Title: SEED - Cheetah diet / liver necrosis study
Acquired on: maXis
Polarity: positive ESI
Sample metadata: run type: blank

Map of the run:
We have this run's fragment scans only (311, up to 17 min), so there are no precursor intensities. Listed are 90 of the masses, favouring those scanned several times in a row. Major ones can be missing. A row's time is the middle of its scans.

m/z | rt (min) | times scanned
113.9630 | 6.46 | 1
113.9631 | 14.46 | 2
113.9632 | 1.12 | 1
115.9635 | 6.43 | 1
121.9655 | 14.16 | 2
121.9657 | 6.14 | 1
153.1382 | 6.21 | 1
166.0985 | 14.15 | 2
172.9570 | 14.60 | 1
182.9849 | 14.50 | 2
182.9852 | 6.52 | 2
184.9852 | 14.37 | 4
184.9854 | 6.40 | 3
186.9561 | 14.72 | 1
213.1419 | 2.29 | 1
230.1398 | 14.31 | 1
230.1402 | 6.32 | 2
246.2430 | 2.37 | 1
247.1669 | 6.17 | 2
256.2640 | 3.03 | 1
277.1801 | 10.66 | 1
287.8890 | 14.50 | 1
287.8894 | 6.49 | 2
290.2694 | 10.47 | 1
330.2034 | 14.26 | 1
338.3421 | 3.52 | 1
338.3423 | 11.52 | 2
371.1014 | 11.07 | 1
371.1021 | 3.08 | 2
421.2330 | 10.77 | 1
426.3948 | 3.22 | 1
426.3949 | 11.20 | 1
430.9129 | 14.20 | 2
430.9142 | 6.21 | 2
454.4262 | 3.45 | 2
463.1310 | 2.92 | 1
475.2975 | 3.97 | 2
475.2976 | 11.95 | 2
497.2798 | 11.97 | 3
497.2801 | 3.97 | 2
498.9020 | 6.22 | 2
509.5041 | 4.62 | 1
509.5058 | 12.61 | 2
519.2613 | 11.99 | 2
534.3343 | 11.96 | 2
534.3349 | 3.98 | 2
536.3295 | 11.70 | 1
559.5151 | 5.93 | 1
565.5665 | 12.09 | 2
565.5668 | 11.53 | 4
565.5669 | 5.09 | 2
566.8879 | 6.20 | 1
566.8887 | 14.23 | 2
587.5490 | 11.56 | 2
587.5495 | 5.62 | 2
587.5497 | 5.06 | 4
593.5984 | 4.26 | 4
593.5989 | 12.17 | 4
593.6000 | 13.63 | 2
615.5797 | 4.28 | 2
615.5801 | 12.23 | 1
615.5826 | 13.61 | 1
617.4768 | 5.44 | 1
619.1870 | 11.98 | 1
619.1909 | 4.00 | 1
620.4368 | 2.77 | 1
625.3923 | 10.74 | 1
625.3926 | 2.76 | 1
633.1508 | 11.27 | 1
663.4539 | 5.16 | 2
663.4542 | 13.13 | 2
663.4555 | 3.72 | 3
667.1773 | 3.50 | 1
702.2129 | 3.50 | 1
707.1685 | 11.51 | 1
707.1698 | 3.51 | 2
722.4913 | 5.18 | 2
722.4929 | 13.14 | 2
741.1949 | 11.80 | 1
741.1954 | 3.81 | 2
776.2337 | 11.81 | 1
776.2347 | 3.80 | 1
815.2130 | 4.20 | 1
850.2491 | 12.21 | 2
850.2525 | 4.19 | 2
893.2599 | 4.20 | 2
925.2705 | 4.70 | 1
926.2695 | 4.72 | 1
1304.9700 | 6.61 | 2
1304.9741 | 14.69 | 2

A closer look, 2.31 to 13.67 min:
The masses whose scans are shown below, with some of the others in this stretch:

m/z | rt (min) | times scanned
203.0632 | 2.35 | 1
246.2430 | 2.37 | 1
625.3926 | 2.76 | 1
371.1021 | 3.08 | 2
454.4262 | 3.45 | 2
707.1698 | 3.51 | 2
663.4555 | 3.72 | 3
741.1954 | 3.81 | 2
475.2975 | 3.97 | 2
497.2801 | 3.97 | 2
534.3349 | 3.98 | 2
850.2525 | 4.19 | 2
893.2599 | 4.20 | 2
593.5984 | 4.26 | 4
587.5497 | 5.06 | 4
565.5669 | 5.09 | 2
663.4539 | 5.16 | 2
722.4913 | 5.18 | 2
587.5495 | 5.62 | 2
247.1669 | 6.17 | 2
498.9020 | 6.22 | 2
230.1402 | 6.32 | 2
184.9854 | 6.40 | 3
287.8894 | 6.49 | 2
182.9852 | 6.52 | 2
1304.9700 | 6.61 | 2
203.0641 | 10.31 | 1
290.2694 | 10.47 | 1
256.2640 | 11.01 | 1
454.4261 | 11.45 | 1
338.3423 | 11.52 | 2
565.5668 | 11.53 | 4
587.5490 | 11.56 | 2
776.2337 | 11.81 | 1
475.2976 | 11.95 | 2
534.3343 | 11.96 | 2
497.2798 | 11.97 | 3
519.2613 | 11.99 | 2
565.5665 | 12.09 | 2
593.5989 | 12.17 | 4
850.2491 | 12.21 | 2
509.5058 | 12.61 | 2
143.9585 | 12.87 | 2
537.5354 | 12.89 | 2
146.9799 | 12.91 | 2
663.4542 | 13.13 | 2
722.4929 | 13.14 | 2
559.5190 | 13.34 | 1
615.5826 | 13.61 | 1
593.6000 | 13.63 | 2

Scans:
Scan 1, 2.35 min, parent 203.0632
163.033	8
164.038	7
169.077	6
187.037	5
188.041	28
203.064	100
Probably not a sample metabolite as such: calcium adduct ion, CaC7H17NOS+.

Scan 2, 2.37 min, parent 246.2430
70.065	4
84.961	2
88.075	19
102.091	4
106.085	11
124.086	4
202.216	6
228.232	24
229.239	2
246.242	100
The ion is C14H32NO2+. This scan alone may not settle the call.
Possible structures (probability): 0.39 2-[decyl(2-hydroxyethyl)amino]ethanol, CCCCCCCCCCN(CCO)CCO as [M+H]+ | 0.11 Myristic acid, CCCCCCCCCCCCCC(=O)O as [M+NH4]+ | 0.50 none of these
Annotated peaks: 70.065 = C4H8N+ | 88.075 = C4H10NO+ | 102.091 = C5H12NO+ | 202.216 = C12H28NO+ (C2H4O lost) | 228.232 = C14H30NO+ (H2O lost) | 246.242 = precursor

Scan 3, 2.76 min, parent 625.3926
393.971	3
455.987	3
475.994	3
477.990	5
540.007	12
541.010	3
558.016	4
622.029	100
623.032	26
Tentative composition C34H57O10+. This spectrum alone may not be enough to confirm it. Some main peaks are unassigned, so the spectrum may be mixed.

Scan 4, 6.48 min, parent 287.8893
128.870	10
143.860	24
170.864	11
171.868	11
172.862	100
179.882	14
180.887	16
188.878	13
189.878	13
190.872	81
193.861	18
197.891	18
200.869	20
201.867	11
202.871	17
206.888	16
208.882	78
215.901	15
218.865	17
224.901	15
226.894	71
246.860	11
Likely inorganic or metal-containing ion.

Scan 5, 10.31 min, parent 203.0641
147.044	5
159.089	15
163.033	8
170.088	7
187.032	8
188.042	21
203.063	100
Tentative composition C11H11N2S+. This scan alone may not settle the call.

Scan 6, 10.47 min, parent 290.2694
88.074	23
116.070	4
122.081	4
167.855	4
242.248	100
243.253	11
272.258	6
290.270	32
C16H36NO3+; most likely C16H35NO3 as [M+H]+. No structure assigned.
Annotated peaks: 116.070 = C5H10NO2+ | 122.081 = C4H12NO3+ | 242.248 = C15H32NO+ (CH4O2 lost) | 272.258 = C16H34NO2+ (H2O lost) | 290.270 = precursor

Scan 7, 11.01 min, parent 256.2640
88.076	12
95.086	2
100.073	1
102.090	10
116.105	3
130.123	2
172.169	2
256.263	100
Likely Palmitamide, CCCCCCCCCCCCCCCC(N)=O or a close isomer (C16H33NO, [M+H]+). Class: Fatty Acyls.
Possible structures for C16H33NO [M+H]+ (probability): 0.38 Palmitamide, CCCCCCCCCCCCCCCC(N)=O | 0.62 none of these
Annotated peaks: 88.076 = C4H10NO+ | 95.086 = C7H11+ | 130.123 = C7H16NO+ | 172.169 = C10H22NO+ (C6H12 lost) | 256.263 = precursor

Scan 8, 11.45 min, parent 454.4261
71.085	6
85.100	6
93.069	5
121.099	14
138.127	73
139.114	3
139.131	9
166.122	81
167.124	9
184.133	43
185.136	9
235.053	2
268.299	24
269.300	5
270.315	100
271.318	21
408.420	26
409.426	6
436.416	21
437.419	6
Tentatively 10-(octadecylamino)-10-oxodecanoic acid, CCCCCCCCCCCCCCCCCCNC(=O)CCCCCCCCC(=O)O or a related isomer (C28H55NO3, [M+H]+). Class: Fatty Acyls.
Possible structures for C28H55NO3 [M+H]+ (probability): 0.40 10-(octadecylamino)-10-oxodecanoic acid, CCCCCCCCCCCCCCCCCCNC(=O)CCCCCCCCC(=O)O | 0.60 none of these
Annotated peaks: 71.085 = C5H11+ | 85.100 = C6H13+ | 138.127 = C9H16N+ | 166.122 = C10H16NO+ | 184.133 = C10H18NO2+ | 268.299 = C18H38N+ | 270.315 = C18H40N+ | 408.420 = C27H54NO+ (CH2O2 lost) | 436.416 = C28H54NO2+ (H2O lost)

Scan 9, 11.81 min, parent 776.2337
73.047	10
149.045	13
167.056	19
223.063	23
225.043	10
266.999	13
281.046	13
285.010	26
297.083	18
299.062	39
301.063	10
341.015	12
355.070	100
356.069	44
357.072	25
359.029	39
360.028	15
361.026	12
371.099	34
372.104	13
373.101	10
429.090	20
Likely siloxane background ion.

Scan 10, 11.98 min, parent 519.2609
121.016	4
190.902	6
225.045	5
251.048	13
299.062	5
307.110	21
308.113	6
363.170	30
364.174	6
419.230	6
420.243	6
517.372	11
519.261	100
[M+Na]+ of C24H40N4O5S; best candidate, uncertain: Cc1c(C)c(S(=O)(=O)NC(N)=NCCCC(N)C(=O)OC(C)(C)C)c(C)c2c1OC(C)(C)CC2. Another ion of the same compound would help confirm this.

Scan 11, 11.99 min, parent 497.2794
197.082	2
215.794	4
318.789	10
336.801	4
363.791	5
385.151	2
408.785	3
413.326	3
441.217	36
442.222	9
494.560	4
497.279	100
Appears at about the same time as scan 10, and together they fit one molecule, C24H40N4O5S, as [M+Na]+ there and [M+H]+ here. Going by this scan only: C28H43NaO4P+; most likely C28H43O4P as [M+Na]+. No structure assigned. Class: Organic phosphoric acids and derivatives. Another ion of the same compound would help confirm this.
Annotated peaks: 441.217 = C24H35NaO4P+ (C4H8 lost) | 497.279 = precursor

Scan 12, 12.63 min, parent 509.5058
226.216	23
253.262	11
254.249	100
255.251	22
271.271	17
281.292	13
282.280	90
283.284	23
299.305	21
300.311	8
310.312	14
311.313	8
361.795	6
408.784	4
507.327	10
Ranked ion formulas (unconfirmed): C32H65N2O2+, score 0.44.

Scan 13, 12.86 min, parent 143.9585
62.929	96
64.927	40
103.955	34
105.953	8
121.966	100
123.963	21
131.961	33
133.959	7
Likely inorganic or metal-containing ion.

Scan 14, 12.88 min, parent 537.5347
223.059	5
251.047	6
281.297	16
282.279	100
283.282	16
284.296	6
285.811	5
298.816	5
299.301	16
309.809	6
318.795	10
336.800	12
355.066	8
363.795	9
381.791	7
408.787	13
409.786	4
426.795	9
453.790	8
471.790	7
Tentatively N-[2-(hexadecanoylamino)ethyl]hexadecanamide, CCCCCCCCCCCCCCCC(=O)NCCNC(=O)CCCCCCCCCCCCCCC or a related isomer (C34H68N2O2, [M+H]+).
Possible structures for C34H68N2O2 [M+H]+ (probability): 0.37 N-[2-(hexadecanoylamino)ethyl]hexadecanamide, CCCCCCCCCCCCCCCC(=O)NCCNC(=O)CCCCCCCCCCCCCCC | 0.63 none of these
Annotated peaks: 281.297 = C18H37N2+ | 282.279 = C18H36NO+ | 284.296 = C18H38NO+

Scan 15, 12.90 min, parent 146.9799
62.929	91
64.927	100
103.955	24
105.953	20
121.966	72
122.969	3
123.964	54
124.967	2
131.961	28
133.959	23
Likely inorganic or metal-containing ion.

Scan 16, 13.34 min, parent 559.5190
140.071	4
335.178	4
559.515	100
Tentatively N-[2-(hexadecanoylamino)ethyl]hexadecanamide, CCCCCCCCCCCCCCCC(=O)NCCNC(=O)CCCCCCCCCCCCCCC or a related isomer (C34H68N2O2, [M+Na]+). Another ion of the same compound would help confirm this.
Annotated peaks: 140.071 = C7H10NO2+ | 559.515 = precursor

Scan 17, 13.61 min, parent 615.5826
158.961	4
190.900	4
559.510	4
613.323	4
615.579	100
The ion is C38H76N2NaO2+. Another ion of the same compound would help confirm this.

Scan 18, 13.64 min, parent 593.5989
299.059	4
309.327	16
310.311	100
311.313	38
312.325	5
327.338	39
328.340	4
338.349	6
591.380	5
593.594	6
Tentatively CCCCCCCCCCCCCCCCCC(=O)NCCNC(=O)CCCCCCCCCCCCCCCCC or a related isomer (C38H76N2O2, [M+H]+).
Possible structures for C38H76N2O2 [M+H]+ (probability): 0.44 CCCCCCCCCCCCCCCCCC(=O)NCCNC(=O)CCCCCCCCCCCCCCCCC | 0.56 none of these
Annotated peaks: 309.327 = C20H41N2+ | 310.311 = C20H40NO+ | 312.325 = C20H42NO+ | 327.338 = C20H43N2O+ | 593.594 = precursor

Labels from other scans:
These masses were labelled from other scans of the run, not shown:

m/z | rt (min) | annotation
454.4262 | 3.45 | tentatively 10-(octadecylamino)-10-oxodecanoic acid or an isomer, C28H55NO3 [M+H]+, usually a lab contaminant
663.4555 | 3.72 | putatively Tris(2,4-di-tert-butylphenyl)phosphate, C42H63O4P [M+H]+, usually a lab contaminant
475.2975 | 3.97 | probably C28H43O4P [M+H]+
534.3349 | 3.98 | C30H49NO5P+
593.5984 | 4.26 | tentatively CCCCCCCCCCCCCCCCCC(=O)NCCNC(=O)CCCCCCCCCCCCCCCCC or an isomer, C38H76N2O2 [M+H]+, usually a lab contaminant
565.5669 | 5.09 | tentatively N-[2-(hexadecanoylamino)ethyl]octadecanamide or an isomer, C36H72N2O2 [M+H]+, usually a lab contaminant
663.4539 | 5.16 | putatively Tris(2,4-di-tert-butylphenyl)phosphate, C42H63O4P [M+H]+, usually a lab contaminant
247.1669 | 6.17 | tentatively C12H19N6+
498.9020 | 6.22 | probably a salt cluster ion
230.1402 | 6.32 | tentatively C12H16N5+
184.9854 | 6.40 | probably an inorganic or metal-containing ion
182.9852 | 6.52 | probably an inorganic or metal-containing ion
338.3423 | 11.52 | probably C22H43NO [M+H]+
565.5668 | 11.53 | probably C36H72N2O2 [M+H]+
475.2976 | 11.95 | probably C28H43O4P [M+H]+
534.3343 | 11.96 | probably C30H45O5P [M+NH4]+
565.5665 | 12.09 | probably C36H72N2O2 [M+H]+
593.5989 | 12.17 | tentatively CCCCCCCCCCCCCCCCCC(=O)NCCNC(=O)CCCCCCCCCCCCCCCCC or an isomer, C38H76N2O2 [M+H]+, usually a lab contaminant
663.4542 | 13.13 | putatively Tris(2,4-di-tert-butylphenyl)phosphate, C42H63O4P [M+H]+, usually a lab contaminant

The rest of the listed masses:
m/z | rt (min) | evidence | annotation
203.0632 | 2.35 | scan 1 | probably a calcium adduct ion
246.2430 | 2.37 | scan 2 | probably C14H32NO2+
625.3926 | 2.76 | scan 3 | tentatively C34H57O10+ (the spectrum may be mixed)
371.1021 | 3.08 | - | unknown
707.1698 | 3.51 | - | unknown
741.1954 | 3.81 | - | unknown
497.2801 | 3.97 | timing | probably [M+Na]+ of the molecule that gives 475.2975 (C28H43O4P)
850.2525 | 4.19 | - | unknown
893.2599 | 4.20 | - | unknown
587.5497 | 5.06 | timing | probably [M+Na]+ of the molecule that gives 565.5669 (tentatively N-[2-(hexadecanoylamino)ethyl]octadecanamide or an isomer), usually a lab contaminant
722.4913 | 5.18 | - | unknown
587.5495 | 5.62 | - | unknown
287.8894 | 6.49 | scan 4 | probably an inorganic or metal-containing ion
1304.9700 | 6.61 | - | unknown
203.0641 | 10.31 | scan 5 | tentatively C11H11N2S+
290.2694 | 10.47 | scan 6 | probably C16H35NO3 [M+H]+
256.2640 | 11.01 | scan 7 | likely Palmitamide or an isomer, C16H33NO [M+H]+, usually a lab contaminant
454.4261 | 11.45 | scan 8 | tentatively 10-(octadecylamino)-10-oxodecanoic acid or an isomer, C28H55NO3 [M+H]+, usually a lab contaminant
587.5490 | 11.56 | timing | probably [M+Na]+ of the molecule that gives 565.5668 (C36H72N2O2)
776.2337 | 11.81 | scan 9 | probably a siloxane background ion
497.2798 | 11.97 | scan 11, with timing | probably C28H43O4P [M+Na]+, though it may just be [M+H]+ of the molecule that gives 519.2613 (C24H40N4O5S)
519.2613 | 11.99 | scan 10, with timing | tentatively Cc1c(C)c(S(=O)(=O)NC(N)=NCCCC(N)C(=O)OC(C)(C)C)c(C)c2c1OC(C)(C)CC2, C24H40N4O5S [M+Na]+, though it may just be [M+2Na-H]+ of the molecule that gives 475.2976 (C28H43O4P)
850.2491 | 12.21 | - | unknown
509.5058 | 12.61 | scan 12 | unknown
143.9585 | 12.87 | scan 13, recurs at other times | probably an inorganic or metal-containing ion (perhaps background, or a peak's tail)
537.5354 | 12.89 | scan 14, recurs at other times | tentatively N-[2-(hexadecanoylamino)ethyl]hexadecanamide or an isomer, C34H68N2O2 [M+H]+, usually a lab contaminant (perhaps background, or a peak's tail)
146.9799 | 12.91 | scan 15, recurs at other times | probably an inorganic or metal-containing ion (perhaps background, or a peak's tail)
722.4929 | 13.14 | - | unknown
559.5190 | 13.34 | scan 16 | tentatively N-[2-(hexadecanoylamino)ethyl]hexadecanamide or an isomer, C34H68N2O2 [M+Na]+, usually a lab contaminant
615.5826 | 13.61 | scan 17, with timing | probably [M+Na]+ of the molecule that gives 593.6000 (C38H76N2O2), usually a lab contaminant
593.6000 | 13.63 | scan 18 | tentatively CCCCCCCCCCCCCCCCCC(=O)NCCNC(=O)CCCCCCCCCCCCCCCCC or an isomer, C38H76N2O2 [M+H]+, usually a lab contaminant

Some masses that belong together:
- At 3.97 min, 2 masses probably come from one molecule, C28H43O4P: 475.2975 [M+H]+ and 497.2801 [M+Na]+.
- At 5.09 min, 2 masses probably come from one molecule, tentatively N-[2-(hexadecanoylamino)ethyl]octadecanamide or an isomer (C36H72N2O2), usually a lab contaminant: 565.5669 [M+H]+ and 587.5497 [M+Na]+.
- At 11.53 min, 2 masses probably come from one molecule, C36H72N2O2: 565.5668 [M+H]+ and 587.5490 [M+Na]+.
- At 13.63 min, 2 masses probably come from one molecule, tentatively CCCCCCCCCCCCCCCCCC(=O)NCCNC(=O)CCCCCCCCCCCCCCCCC or an isomer (C38H76N2O2), usually a lab contaminant: 593.6000 [M+H]+ and 615.5826 [M+Na]+.